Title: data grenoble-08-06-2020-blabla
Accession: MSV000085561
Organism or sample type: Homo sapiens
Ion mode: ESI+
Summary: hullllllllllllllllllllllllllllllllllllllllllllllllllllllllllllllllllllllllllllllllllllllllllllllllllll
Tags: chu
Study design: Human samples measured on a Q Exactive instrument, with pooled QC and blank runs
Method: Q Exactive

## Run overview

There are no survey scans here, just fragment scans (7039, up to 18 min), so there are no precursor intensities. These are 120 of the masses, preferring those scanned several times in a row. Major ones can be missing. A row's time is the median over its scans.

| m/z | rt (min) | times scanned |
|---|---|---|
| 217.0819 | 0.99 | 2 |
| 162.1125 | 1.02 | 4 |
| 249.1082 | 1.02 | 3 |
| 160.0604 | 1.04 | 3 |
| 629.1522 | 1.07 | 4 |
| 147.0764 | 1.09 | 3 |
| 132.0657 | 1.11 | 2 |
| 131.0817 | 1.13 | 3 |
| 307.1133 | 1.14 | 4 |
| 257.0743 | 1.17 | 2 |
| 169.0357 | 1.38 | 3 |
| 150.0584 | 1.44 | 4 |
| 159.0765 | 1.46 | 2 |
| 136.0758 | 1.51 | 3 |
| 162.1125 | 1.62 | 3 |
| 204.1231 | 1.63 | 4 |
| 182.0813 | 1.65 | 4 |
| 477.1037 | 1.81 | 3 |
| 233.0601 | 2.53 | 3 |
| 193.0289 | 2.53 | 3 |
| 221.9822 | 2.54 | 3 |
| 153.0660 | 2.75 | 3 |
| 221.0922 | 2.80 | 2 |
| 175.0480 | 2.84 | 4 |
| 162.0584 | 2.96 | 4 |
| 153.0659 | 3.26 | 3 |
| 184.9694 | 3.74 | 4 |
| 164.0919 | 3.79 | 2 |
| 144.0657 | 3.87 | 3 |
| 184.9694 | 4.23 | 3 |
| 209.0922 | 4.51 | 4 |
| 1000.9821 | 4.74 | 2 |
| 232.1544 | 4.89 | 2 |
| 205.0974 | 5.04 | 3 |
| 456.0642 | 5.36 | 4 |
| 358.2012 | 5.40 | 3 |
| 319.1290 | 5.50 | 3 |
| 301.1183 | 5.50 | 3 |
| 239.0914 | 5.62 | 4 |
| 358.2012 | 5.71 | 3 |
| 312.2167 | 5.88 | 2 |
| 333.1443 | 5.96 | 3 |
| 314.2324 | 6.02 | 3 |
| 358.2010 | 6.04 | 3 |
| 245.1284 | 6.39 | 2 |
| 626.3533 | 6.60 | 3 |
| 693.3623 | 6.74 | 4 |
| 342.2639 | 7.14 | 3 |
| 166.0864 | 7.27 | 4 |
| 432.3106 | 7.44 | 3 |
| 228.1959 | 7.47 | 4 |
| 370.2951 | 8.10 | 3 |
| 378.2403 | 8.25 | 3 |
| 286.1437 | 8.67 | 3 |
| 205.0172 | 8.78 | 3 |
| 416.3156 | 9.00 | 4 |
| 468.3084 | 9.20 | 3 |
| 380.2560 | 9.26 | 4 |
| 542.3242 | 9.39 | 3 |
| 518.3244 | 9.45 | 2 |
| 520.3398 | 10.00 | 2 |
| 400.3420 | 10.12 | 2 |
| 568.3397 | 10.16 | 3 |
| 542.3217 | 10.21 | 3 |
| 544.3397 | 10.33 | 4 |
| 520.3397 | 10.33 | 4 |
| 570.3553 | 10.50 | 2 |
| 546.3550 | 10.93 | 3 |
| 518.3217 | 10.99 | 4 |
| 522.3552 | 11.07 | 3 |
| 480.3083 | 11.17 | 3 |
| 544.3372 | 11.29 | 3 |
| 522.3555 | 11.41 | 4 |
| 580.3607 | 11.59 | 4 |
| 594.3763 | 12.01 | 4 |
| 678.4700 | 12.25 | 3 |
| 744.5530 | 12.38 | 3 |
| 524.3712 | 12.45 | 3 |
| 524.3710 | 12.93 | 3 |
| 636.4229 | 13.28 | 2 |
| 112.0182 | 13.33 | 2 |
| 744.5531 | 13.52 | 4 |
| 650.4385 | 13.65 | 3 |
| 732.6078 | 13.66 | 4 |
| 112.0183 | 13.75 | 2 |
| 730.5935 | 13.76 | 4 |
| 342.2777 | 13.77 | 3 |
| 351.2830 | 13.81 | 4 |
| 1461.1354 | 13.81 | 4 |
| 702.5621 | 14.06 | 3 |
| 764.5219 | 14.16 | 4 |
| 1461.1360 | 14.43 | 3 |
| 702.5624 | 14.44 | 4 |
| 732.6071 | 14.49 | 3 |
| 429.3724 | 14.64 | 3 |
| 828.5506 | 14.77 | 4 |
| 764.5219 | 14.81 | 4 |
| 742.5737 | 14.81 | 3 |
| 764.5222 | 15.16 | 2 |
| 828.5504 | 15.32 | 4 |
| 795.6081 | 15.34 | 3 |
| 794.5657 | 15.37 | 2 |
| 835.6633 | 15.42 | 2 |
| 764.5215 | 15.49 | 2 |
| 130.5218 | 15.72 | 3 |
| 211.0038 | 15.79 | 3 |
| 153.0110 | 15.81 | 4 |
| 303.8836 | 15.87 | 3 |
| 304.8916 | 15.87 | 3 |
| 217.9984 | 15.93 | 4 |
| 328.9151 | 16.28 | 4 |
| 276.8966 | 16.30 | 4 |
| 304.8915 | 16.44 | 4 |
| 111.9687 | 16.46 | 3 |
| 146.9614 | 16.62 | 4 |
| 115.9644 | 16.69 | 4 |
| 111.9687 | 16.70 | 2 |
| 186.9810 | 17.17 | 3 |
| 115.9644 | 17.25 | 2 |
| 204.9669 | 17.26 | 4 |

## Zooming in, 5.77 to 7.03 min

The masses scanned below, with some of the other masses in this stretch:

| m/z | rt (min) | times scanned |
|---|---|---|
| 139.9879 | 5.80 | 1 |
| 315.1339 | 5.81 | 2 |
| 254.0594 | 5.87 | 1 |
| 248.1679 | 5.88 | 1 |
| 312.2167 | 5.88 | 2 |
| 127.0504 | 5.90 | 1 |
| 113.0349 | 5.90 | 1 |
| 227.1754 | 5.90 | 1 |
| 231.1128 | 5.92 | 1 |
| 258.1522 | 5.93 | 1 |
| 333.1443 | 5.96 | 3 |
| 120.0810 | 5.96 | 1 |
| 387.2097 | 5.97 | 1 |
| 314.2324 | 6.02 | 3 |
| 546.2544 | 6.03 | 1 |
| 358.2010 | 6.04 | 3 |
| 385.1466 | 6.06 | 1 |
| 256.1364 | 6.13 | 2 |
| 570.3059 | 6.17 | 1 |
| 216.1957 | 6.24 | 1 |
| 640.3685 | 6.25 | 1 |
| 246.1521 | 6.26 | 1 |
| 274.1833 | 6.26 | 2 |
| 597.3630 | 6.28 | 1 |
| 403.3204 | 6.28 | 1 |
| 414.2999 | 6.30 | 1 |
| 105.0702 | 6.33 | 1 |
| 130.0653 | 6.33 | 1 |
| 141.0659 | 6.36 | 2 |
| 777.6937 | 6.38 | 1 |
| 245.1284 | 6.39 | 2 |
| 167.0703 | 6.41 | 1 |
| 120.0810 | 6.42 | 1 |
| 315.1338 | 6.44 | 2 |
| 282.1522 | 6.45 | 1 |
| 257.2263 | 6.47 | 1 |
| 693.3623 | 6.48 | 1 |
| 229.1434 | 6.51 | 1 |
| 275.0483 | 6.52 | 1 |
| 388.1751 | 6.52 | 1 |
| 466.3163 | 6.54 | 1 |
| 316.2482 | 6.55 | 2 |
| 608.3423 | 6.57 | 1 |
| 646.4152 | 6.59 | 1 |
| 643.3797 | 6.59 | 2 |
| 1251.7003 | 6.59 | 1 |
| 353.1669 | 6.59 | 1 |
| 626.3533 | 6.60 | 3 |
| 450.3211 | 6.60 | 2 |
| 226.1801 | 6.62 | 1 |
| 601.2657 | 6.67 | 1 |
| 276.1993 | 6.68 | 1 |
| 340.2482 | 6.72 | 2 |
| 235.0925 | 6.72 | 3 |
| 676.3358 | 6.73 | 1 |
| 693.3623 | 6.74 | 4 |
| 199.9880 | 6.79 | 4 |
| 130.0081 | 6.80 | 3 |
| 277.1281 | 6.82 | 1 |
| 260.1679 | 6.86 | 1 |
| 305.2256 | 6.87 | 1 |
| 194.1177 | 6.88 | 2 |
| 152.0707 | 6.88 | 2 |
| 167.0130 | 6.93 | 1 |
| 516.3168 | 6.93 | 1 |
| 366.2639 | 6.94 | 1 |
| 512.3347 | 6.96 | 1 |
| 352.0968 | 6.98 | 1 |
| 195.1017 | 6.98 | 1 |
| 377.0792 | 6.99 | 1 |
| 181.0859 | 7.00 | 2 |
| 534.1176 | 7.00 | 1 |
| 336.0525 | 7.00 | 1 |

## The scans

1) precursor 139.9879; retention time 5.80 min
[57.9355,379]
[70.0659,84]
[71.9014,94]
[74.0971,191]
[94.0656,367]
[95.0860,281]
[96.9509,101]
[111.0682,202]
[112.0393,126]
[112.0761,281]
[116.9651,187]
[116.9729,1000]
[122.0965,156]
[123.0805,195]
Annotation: Not annotated.

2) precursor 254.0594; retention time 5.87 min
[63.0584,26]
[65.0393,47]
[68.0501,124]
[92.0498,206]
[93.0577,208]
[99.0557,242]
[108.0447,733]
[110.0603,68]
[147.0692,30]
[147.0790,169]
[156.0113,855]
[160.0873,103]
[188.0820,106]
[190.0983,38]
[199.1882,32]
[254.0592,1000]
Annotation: Ion C10H12N3O3S+, likely [M+H]+ of C10H11N3O3S; structure open.
Fragment ions: 254.0592 precursor; 190.0983 C10H12N3O+ (loss of O2S); 188.0820 C10H10N3O+ (loss of H2O2S); 160.0873 C9H10N3+ (loss of CH2O3S); 156.0113 C6H6NO2S+ (loss of C4H6N2O); 147.0790 C8H9N3+•; 110.0603 C6H8NO+ (loss of C4H4N2O2S); 108.0447 C6H6NO+ (loss of C4H6N2O2S); 99.0557 C4H7N2O+ (loss of C6H5NO2S); 93.0577 C6H7N+•; 92.0498 C6H6N+ (loss of C4H6N2O3S); 68.0501 C4H6N+ (loss of C6H6N2O3S); 65.0393 C5H5+ (loss of C5H7N3O3S)

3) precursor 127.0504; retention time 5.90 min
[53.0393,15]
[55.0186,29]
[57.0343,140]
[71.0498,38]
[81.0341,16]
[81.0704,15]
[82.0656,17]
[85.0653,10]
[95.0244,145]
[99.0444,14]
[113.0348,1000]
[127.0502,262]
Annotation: Ion formula C5H7N2O2+; adduct and structure open. May be an in-source fragment.
Fragment ions: 127.0502 precursor; 113.0348 C4H5N2O2+ (loss of CH2); 95.0244 C4H3N2O+ (loss of CH4O); 57.0343 C3H5O+ (loss of C2H2N2O)

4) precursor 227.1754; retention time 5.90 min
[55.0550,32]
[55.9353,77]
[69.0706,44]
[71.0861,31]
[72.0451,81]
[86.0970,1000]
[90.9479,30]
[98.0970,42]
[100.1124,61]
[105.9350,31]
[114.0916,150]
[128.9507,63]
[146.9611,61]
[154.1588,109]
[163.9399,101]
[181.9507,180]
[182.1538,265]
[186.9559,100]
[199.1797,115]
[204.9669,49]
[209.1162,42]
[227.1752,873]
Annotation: Ion C12H23N2O2+, likely [M+H]+ of C12H22N2O2; structure open.
Fragment ions: 227.1752 precursor; 182.1538 C11H20NO+ (loss of CH3NO); 154.1588 C10H20N+ (loss of C2H3NO2); 114.0916 C6H12NO+ (loss of C6H11NO); 100.1124 C6H14N+ (loss of C6H9NO2); 98.0970 C6H12N+ (loss of C6H11NO2); 86.0970 C5H12N+ (loss of C7H11NO2); 72.0451 C3H6NO+ (loss of C9H17NO); 69.0706 C5H9+ (loss of C7H14N2O2)
Possible structures for C12H22N2O2 [M+H]+ (probability): Cyclo(L-leucyl-leucyl), CC(C)CC1NC(=O)C(CC(C)C)NC1=O (0.14); cyclo(L-isoleucyl-isoleucyl), CCC(C)C1NC(=O)C(C(C)CC)NC1=O (0.05); Cyclo-(Leu-Ile), CCC(C)C1N=C(O)C(CC(C)C)N=C1O (0.04); something else (0.77)

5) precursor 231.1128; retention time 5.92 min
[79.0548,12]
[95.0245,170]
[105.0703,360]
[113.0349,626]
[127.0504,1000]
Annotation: Ion formula C13H15N2O2+; adduct and structure open.
Fragment ions: 127.0504 C5H7N2O2+ (loss of C8H8); 113.0349 C4H5N2O2+ (loss of C9H10); 105.0703 C8H9+ (loss of C5H6N2O2); 95.0245 C4H3N2O+ (loss of C9H12O)

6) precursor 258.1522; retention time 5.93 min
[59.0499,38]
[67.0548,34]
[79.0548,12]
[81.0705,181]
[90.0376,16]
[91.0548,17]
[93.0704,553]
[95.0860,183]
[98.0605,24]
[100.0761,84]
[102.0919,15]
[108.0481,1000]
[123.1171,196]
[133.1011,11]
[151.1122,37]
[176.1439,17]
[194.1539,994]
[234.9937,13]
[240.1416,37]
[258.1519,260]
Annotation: Ion formula C13H24NO2S+; adduct and structure open.
Fragment ions: 258.1519 precursor; 194.1539 C12H20NO+ (loss of CH4OS); 123.1171 C9H15+ (loss of C4H9NO2S); 108.0481 C3H10NOS+ (loss of C10H14O); 100.0761 C5H10NO+ (loss of C8H14OS); 95.0860 C7H11+ (loss of C6H13NO2S); 93.0704 C7H9+ (loss of C6H15NO2S); 81.0705 C6H9+ (loss of C7H15NO2S)

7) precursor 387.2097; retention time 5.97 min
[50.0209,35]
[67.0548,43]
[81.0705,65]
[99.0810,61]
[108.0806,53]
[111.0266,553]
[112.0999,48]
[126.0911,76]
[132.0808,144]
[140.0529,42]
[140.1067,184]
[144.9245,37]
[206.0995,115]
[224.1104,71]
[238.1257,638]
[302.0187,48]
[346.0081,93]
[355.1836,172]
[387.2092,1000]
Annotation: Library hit: Sufentanil; C22H30N2O2S; [M+H]+; O(C)CC1(N(C(=O)CC)c2ccccc2)CCN(CCc2cccs2)CC1.
Fragment ions: 387.2092 precursor; 224.1104 C12H18NOS+ (loss of C10H13NO); 140.1067 C8H14NO+; 140.0529 C7H10NS+; 132.0808 C9H10N+; 126.0911 C7H12NO+; 111.0266 C6H7S+; 108.0806 C7H10N+; 99.0810 C6H11O+; 81.0705 C6H9+; 67.0548 C5H7+

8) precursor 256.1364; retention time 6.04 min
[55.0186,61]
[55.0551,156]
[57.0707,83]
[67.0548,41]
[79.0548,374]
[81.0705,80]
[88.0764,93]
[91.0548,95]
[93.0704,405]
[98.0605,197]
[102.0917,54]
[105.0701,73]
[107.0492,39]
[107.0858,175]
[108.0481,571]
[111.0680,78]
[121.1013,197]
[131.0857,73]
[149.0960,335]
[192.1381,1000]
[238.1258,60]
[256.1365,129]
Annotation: Ion formula C13H22NO2S+; adduct and structure open.
Fragment ions: 256.1365 precursor; 192.1381 C12H18NO+ (loss of CH4OS); 149.0960 C10H13O+ (loss of C3H9NOS); 131.0857 C10H11+; 121.1013 C9H13+ (loss of C4H9NO2S); 108.0481 C3H10NOS+ (loss of C10H12O); 107.0858 C8H11+ (loss of C5H11NO2S); 105.0701 C8H9+ (loss of C5H13NO2S); 102.0917 C5H12NO+ (loss of C8H10OS); 98.0605 C5H8NO+ (loss of C8H14OS); 93.0704 C7H9+ (loss of C6H13NO2S); 91.0548 C7H7+ (loss of C6H15NO2S); 88.0764 C4H10NO+ (loss of C9H12OS); 81.0705 C6H9+ (loss of C7H13NO2S); 79.0548 C6H7+ (loss of C7H15NO2S); 67.0548 C5H7+ (loss of C8H15NO2S); 57.0707 C4H9+ (loss of C9H13NO2S); 55.0551 C4H7+; 55.0186 C3H3O+

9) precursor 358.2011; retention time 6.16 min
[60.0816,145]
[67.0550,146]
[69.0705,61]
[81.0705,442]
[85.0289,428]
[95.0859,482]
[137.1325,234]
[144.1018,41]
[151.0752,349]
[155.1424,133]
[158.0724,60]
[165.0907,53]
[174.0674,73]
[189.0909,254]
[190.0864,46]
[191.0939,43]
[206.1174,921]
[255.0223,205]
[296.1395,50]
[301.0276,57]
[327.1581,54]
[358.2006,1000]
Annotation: Ion formula C21H28NO4+; adduct and structure open.
Fragment ions: 358.2006 precursor; 206.1174 C12H16NO2+ (loss of C9H12O2); 190.0864 C11H12NO2+ (loss of C10H16O2); 189.0909 C12H13O2+ (loss of C9H15NO2); 165.0907 C10H13O2+ (loss of C11H15NO2); 151.0752 C9H11O2+; 144.1018 C7H14NO2+; 137.1325 C10H17+; 95.0859 C7H11+; 85.0289 C4H5O2+; 81.0705 C6H9+; 69.0705 C5H9+; 67.0550 C5H7+; 60.0816 C3H10N+

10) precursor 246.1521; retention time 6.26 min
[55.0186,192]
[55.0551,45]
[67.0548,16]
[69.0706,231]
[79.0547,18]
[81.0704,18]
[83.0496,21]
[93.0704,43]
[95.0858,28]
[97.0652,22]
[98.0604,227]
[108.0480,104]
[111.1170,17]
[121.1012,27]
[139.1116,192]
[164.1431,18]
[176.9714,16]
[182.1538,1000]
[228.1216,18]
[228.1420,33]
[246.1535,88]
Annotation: Ion C12H24NO2S+, likely [M+H]+ of C12H23NO2S; structure open.
Fragment ions: 246.1535 precursor; 182.1538 C11H20NO+ (loss of CH4OS); 139.1116 C9H15O+ (loss of C3H9NOS); 108.0480 C3H10NOS+ (loss of C9H14O); 98.0604 C5H8NO+ (loss of C7H16OS); 93.0704 C7H9+; 69.0706 C5H9+ (loss of C7H15NO2S); 55.0551 C4H7+ (loss of C8H17NO2S); 55.0186 C3H3O+ (loss of C9H21NOS)

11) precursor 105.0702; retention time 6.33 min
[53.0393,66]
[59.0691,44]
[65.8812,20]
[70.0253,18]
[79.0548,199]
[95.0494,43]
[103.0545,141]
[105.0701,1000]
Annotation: Ion formula C8H9+; adduct and structure open.
Fragment ions: 105.0701 precursor; 79.0548 C6H7+ (loss of C2H2); 53.0393 C4H5+ (loss of C4H4)

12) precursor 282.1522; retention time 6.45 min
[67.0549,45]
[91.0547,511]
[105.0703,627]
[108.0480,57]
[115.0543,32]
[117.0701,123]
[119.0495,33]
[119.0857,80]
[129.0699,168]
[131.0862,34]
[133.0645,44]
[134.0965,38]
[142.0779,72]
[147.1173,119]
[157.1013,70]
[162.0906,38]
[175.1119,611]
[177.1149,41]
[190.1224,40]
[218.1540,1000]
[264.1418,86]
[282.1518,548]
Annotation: Ion formula C15H24NO2S+; adduct and structure open.
Fragment ions: 282.1518 precursor; 264.1418 C15H22NOS+ (loss of H2O); 218.1540 C14H20NO+ (loss of CH4OS); 190.1224 C12H16NO+ (loss of C3H8OS); 175.1119 C12H15O+ (loss of C3H9NOS); 157.1013 C12H13+; 147.1173 C11H15+ (loss of C4H9NO2S); 133.0645 C9H9O+ (loss of C6H15NOS); 129.0699 C10H9+; 119.0857 C9H11+ (loss of C6H13NO2S); 117.0701 C9H9+ (loss of C6H15NO2S); 108.0480 C3H10NOS+ (loss of C12H14O); 105.0703 C8H9+ (loss of C7H15NO2S); 91.0547 C7H7+ (loss of C8H17NO2S); 67.0549 C5H7+

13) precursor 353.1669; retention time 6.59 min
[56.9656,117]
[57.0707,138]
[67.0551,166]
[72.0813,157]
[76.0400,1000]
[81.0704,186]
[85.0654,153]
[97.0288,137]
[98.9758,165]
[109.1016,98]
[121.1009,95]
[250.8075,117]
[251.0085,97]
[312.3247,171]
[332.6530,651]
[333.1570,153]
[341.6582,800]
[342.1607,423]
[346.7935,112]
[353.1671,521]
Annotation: Small ions: 109.1016 C8H13+, 97.0288 C5H5O2+, 85.0654 C5H9O+, 81.0704 C6H9+, 76.0400 C2H6NO2+, 72.0813 C4H10N+.

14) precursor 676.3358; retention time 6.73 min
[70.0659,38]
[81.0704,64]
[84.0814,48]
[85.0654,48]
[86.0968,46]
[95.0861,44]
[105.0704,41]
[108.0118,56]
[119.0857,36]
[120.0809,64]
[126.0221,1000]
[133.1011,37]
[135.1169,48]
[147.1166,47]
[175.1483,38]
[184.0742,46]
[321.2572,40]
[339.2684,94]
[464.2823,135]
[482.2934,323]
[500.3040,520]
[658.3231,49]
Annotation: Ion C32H54NO12S+, likely [M+H]+ of C32H53NO12S; structure open.
Fragment ions: 500.3040 C29H42NO6+; 482.2934 C29H40NO5+; 464.2823 C29H38NO4+; 339.2684 C24H35O+; 147.1166 C11H15+; 135.1169 C10H15+; 126.0221 C2H8NO3S+; 120.0809 C8H10N+; 108.0118 C2H6NO2S+; 105.0704 C8H9+; 95.0861 C7H11+; 86.0968 C5H12N+; 85.0654 C5H9O+; 84.0814 C5H10N+; 81.0704 C6H9+

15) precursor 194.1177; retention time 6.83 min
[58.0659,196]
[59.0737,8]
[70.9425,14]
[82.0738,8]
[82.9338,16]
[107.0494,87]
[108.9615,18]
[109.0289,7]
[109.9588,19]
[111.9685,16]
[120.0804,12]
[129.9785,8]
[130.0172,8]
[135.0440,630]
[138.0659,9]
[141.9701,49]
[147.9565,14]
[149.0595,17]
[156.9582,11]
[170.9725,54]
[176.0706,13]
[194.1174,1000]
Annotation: Tentatively (4-carboxyphenyl)methyl-trimethylazanium, C[N+](C)(C)Cc1ccc(C(=O)O)cc1 (C11H16NO2, [M]+).
Fragment ions: 194.1174 precursor; 135.0440 C8H7O2+ (loss of C3H9N); 107.0494 C7H7O+ (loss of C4H9NO); 58.0659 C3H8N+ (loss of C8H8O2)
Possible structures for C11H16NO2 [M]+ (probability): (4-carboxyphenyl)methyl-trimethylazanium, C[N+](C)(C)Cc1ccc(C(=O)O)cc1 (0.56); (3-carboxyphenyl)methyl-trimethylazanium, C[N+](C)(C)Cc1cccc(C(=O)O)c1 (0.06); something else (0.38)

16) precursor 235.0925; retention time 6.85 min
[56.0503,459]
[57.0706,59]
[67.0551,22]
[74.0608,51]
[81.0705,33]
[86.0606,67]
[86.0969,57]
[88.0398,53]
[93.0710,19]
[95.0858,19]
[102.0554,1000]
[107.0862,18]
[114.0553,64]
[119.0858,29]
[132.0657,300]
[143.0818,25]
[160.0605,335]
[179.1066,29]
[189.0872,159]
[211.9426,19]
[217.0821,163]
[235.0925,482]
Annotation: Likely Ethylenediaminetriacetic acid, O=C(O)CNCCN(CC(=O)O)CC(=O)O (C8H14N2O6, [M+H]+).
Fragment ions: 235.0925 precursor; 217.0821 C8H13N2O5+ (loss of H2O); 189.0872 C7H13N2O4+ (loss of CH2O2); 160.0605 C6H10NO4+ (loss of C2H5NO2); 132.0657 C5H10NO3+ (loss of C3H5NO3); 114.0553 C5H8NO2+ (loss of C3H7NO4); 102.0554 C4H8NO2+ (loss of C4H7NO4); 88.0398 C3H6NO2+ (loss of C5H9NO4); 86.0969 C5H12N+ (loss of C3H3NO6); 86.0606 C4H8NO+ (loss of C4H7NO5); 74.0608 C3H8NO+ (loss of C5H7NO5); 57.0706 C4H9+ (loss of C4H6N2O6); 56.0503 C3H6N+ (loss of C5H9NO6)
Possible structures for C8H14N2O6 [M+H]+ (probability): Ethylenediaminetriacetic acid, O=C(O)CNCCN(CC(=O)O)CC(=O)O (0.70); something else (0.30)

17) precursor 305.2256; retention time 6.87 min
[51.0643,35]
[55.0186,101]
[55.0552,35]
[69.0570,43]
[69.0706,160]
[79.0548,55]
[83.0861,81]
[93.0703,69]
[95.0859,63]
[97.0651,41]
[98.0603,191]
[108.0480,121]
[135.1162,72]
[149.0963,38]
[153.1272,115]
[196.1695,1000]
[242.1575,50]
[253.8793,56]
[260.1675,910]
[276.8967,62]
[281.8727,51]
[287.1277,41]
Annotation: Small ions: 98.0603 C5H8NO+, 95.0859 C7H11+, 93.0703 C7H9+, 83.0861 C6H11+, 79.0548 C6H7+, 69.0706 C5H9+.

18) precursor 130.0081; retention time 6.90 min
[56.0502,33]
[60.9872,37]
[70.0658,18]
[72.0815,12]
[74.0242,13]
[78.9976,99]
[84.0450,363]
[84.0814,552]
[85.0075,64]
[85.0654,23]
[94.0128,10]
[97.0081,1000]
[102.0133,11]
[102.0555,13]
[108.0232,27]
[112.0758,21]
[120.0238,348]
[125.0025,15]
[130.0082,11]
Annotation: Probably not a sample metabolite as such: aluminium adduct ion, AlC3H5NO3+.

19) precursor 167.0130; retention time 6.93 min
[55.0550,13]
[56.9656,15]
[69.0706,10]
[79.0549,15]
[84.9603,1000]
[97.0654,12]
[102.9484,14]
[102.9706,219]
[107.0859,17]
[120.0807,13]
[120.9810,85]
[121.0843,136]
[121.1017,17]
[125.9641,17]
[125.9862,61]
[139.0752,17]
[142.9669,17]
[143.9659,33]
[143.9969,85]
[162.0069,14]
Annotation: Reads as inorganic or metal-containing ion.

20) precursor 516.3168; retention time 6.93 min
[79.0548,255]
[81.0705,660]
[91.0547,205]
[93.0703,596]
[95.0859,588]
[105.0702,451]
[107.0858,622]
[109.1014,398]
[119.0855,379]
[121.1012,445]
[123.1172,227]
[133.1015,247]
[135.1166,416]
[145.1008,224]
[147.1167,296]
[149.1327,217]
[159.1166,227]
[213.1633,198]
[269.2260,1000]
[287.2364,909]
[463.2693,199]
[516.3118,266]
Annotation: Ion C26H46NO9+, likely [M+NH4]+ of C26H42O9; structure open.
Fragment ions: 463.2693 C26H39O7+ (loss of 2 H2O + NH3); 159.1166 C12H15+; 149.1327 C11H17+; 147.1167 C11H15+; 145.1008 C11H13+; 135.1166 C10H15+; 133.1015 C10H13+; 123.1172 C9H15+; 121.1012 C9H13+; 119.0855 C9H11+; 109.1014 C8H13+; 107.0858 C8H11+; 105.0702 C8H9+; 95.0859 C7H11+; 93.0703 C7H9+; 91.0547 C7H7+; 81.0705 C6H9+; 79.0548 C6H7+

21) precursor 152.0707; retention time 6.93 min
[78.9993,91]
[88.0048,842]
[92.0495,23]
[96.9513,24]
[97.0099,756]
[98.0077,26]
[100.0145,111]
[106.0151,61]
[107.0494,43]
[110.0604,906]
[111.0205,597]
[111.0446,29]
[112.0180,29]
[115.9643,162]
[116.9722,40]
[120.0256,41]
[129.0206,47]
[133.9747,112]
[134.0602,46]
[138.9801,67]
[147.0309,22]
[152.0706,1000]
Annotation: [M+H]+ of C8H9NO2: Acetaminophen, CC(=O)Nc1ccc(O)cc1. Much of the strong signal is not assigned to this ion.

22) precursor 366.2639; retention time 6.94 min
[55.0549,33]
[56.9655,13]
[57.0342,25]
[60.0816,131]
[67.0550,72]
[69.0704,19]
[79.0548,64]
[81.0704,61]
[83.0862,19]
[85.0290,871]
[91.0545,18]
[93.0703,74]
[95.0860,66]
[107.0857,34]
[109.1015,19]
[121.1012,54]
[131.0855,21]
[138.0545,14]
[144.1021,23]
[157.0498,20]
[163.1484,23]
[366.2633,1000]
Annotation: Tentatively the lipid CAR 14:3 (C21H35NO4, [M+H]+).
Fragment ions: 366.2633 precursor; 121.1012 C9H13+; 95.0860 C7H11+; 93.0703 C7H9+; 85.0290 C4H5O2+; 81.0704 C6H9+; 79.0548 C6H7+; 67.0550 C5H7+; 60.0816 C3H10N+

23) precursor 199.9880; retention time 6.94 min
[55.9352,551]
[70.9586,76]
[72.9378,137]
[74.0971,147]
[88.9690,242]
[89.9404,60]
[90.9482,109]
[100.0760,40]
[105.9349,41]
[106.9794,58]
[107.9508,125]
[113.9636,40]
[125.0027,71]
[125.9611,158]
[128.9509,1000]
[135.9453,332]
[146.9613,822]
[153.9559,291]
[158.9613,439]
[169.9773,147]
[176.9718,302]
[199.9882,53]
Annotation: Reads as inorganic or metal-containing ion.

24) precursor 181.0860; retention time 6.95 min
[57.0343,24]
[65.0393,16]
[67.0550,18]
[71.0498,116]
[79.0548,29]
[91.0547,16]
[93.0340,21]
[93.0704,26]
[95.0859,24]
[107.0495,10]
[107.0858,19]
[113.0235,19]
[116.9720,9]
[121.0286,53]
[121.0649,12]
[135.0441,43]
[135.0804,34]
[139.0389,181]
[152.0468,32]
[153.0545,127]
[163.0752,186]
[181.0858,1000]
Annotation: Ion C10H13O3+, likely [M+H]+ of C10H12O3; structure open.
Fragment ions: 181.0858 precursor; 163.0752 C10H11O2+ (loss of H2O); 153.0545 C8H9O3+ (loss of C2H4); 152.0468 C8H8O3+•; 139.0389 C7H7O3+ (loss of C3H6); 135.0804 C9H11O+ (loss of CH2O2); 135.0441 C8H7O2+ (loss of C2H6O); 121.0649 C8H9O+ (loss of C2H4O2); 121.0286 C7H5O2+ (loss of C3H8O); 113.0235 C5H5O3+ (loss of C5H8); 107.0858 C8H11+ (loss of C2H2O3); 107.0495 C7H7O+ (loss of C3H6O2); 95.0859 C7H11+ (loss of C3H2O3); 93.0704 C7H9+ (loss of C3H4O3); 93.0340 C6H5O+ (loss of C4H8O2); 91.0547 C7H7+ (loss of C3H6O3); 79.0548 C6H7+ (loss of C4H6O3); 71.0498 C4H7O+ (loss of C6H6O2); 67.0550 C5H7+ (loss of C5H6O3); 65.0393 C5H5+ (loss of C5H8O3); 57.0343 C3H5O+ (loss of C7H8O2)
Possible structures for C10H12O3 [M+H]+ (probability): 1-(2,4-Dihydroxyphenyl)-1-butanone, CCCC(=O)c1ccc(O)cc1O (0.07); 4-hydroxy-6-[(E)-pent-1-enyl]pyran-2-one, CCCC=Cc1cc(O)cc(=O)o1 (0.05); something else (0.88)

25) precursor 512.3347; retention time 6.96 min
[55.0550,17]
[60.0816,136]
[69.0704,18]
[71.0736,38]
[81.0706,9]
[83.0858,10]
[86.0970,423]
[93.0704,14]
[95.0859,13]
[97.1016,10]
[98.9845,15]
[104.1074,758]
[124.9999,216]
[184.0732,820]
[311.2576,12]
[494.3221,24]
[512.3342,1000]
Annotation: Tentatively the lipid LPC 16:0;O (C24H50NO8P, [M+H]+).
Fragment ions: 512.3342 precursor; 184.0732 C5H15NO4P+; 124.9999 C2H6O4P+; 104.1074 C5H14NO+; 86.0970 C5H12N+; 60.0816 C3H10N+

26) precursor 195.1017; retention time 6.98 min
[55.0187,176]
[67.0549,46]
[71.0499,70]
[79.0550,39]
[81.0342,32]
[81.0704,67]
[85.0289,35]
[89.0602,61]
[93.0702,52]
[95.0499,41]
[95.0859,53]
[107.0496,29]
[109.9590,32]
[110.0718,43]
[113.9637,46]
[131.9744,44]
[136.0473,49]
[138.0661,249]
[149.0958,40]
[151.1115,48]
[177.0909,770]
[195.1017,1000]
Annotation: Ion C11H15O3+, likely [M+H]+ of C11H14O3; structure open.
Fragment ions: 195.1017 precursor; 177.0909 C11H13O2+ (loss of H2O); 151.1115 C10H15O+ (loss of CO2); 149.0958 C10H13O+ (loss of CH2O2); 95.0859 C7H11+ (loss of C4H4O3); 95.0499 C6H7O+ (loss of C5H8O2); 93.0702 C7H9+ (loss of C4H6O3); 85.0289 C4H5O2+ (loss of C7H10O); 81.0704 C6H9+ (loss of C5H6O3); 81.0342 C5H5O+ (loss of C6H10O2); 79.0550 C6H7+ (loss of C5H8O3); 71.0499 C4H7O+ (loss of C7H8O2); 67.0549 C5H7+ (loss of C6H8O3); 55.0187 C3H3O+ (loss of C8H12O2)

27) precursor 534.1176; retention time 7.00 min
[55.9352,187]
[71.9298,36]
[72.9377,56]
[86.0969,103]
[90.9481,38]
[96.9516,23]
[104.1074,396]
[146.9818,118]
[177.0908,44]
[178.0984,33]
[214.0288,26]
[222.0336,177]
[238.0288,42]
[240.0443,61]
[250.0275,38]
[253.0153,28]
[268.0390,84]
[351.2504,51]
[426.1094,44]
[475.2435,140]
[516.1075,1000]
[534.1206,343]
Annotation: Formula candidates: C23H24N3O10S+ 0.09. Small ions: 104.1074 C5H14NO+, 86.0969 C5H12N+.

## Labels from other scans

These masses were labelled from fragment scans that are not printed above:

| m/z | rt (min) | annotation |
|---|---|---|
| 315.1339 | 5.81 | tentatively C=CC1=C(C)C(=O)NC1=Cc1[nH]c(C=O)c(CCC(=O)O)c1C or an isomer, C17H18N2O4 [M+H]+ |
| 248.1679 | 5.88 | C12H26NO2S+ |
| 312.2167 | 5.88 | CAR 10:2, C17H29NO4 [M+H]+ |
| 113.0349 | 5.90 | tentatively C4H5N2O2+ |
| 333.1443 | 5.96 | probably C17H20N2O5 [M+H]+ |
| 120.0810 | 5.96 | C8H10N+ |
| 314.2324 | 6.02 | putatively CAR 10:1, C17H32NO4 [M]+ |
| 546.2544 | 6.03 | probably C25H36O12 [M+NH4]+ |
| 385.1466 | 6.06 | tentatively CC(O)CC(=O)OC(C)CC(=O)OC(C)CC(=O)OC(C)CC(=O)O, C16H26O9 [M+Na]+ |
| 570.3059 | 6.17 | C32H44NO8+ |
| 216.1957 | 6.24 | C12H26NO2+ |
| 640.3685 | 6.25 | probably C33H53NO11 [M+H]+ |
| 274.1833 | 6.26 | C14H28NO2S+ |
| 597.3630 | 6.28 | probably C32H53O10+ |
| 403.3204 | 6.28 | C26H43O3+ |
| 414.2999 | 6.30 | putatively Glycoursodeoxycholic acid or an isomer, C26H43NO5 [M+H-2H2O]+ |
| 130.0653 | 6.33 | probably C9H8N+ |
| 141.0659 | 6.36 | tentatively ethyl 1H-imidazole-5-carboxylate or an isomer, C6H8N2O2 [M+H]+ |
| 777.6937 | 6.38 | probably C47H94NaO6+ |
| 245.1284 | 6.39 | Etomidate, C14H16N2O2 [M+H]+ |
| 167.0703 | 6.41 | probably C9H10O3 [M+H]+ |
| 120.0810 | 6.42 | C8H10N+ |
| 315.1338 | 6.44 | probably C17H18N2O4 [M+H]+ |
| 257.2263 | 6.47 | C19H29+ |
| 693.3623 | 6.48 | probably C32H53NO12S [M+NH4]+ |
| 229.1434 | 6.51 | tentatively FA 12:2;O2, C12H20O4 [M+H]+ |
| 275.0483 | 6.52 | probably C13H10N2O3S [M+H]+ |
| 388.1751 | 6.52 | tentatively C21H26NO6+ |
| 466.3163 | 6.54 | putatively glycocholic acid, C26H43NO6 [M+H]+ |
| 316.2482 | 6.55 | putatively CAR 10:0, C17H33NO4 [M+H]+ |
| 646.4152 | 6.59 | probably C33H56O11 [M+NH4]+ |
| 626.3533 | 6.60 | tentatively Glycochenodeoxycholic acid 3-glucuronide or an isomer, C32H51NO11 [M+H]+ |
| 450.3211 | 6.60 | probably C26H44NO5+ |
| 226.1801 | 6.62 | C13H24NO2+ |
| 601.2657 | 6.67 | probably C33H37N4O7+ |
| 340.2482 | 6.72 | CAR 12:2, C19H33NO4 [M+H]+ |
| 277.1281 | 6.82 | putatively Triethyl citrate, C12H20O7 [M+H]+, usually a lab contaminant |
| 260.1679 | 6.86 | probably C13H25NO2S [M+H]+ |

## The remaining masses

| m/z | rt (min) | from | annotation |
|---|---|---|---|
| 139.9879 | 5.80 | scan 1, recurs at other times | unknown (perhaps background, or a peak's tail) |
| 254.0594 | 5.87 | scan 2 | probably C10H11N3O3S [M+H]+ |
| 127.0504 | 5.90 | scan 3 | C5H7N2O2+ |
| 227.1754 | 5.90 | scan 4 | probably C12H22N2O2 [M+H]+ |
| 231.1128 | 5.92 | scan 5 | C13H15N2O2+ |
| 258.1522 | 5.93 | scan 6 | C13H24NO2S+ |
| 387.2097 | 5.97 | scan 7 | putatively Sufentanil, C22H30N2O2S [M+H]+ |
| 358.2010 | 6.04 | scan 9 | C21H28NO4+ |
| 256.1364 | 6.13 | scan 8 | C13H22NO2S+ |
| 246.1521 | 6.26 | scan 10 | probably C12H23NO2S [M+H]+ |
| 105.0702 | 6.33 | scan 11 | C8H9+ |
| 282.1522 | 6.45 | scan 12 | C15H24NO2S+ |
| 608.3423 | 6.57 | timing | probably [M+H-H2O]+ of the molecule that gives 626.3533 (tentatively Glycochenodeoxycholic acid 3-glucuronide or an isomer) |
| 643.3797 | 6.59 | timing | probably [M+NH4]+ of the molecule that gives 626.3533 (tentatively Glycochenodeoxycholic acid 3-glucuronide or an isomer) |
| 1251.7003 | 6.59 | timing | probably [2M+H]+ of the molecule that gives 626.3533 (tentatively Glycochenodeoxycholic acid 3-glucuronide or an isomer) |
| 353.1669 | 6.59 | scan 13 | unknown |
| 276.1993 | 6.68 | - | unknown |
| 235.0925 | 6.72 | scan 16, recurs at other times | likely Ethylenediaminetriacetic acid, C8H14N2O6 [M+H]+ (perhaps background, or a peak's tail) |
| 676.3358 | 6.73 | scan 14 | probably C32H53NO12S [M+H]+ |
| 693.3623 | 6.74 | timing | probably [M+NH4]+ of the molecule that gives 676.3358 (C32H53NO12S) |
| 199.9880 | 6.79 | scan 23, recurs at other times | probably an inorganic or metal-containing ion (perhaps background, or a peak's tail) |
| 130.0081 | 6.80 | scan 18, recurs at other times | probably an aluminium adduct ion (perhaps background, or a peak's tail) |
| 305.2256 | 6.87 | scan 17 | unknown |
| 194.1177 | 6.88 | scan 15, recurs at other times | tentatively (4-carboxyphenyl)methyl-trimethylazanium, C11H16NO2 [M]+, usually a lab contaminant (perhaps background, or a peak's tail) |
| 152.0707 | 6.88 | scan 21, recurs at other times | likely Acetaminophen, C8H9NO2 [M+H]+ (the spectrum may be mixed) (perhaps background, or a peak's tail) |
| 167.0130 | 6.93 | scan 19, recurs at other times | probably an inorganic or metal-containing ion (perhaps background, or a peak's tail) |
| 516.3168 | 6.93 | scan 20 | probably C26H42O9 [M+NH4]+ |
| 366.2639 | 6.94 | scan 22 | tentatively CAR 14:3, C21H35NO4 [M+H]+ |
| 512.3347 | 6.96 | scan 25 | tentatively LPC 16:0;O, C24H50NO8P [M+H]+ |
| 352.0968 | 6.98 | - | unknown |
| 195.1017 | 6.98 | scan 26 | probably C11H14O3 [M+H]+ |
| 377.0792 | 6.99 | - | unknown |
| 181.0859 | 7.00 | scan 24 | probably C10H12O3 [M+H]+ |
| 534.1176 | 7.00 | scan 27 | unknown |
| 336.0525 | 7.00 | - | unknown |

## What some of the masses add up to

- At 6.60 min, 4 masses probably come from one molecule, tentatively Glycochenodeoxycholic acid 3-glucuronide or an isomer (C32H51NO11): 626.3533 [M+H]+, 643.3797 [M+NH4]+, 608.3423 [M+H-H2O]+ and 1251.7003 [2M+H]+.
- At 6.73 min, 2 masses probably come from one molecule, C32H53NO12S: 676.3358 [M+H]+ and 693.3623 [M+NH4]+.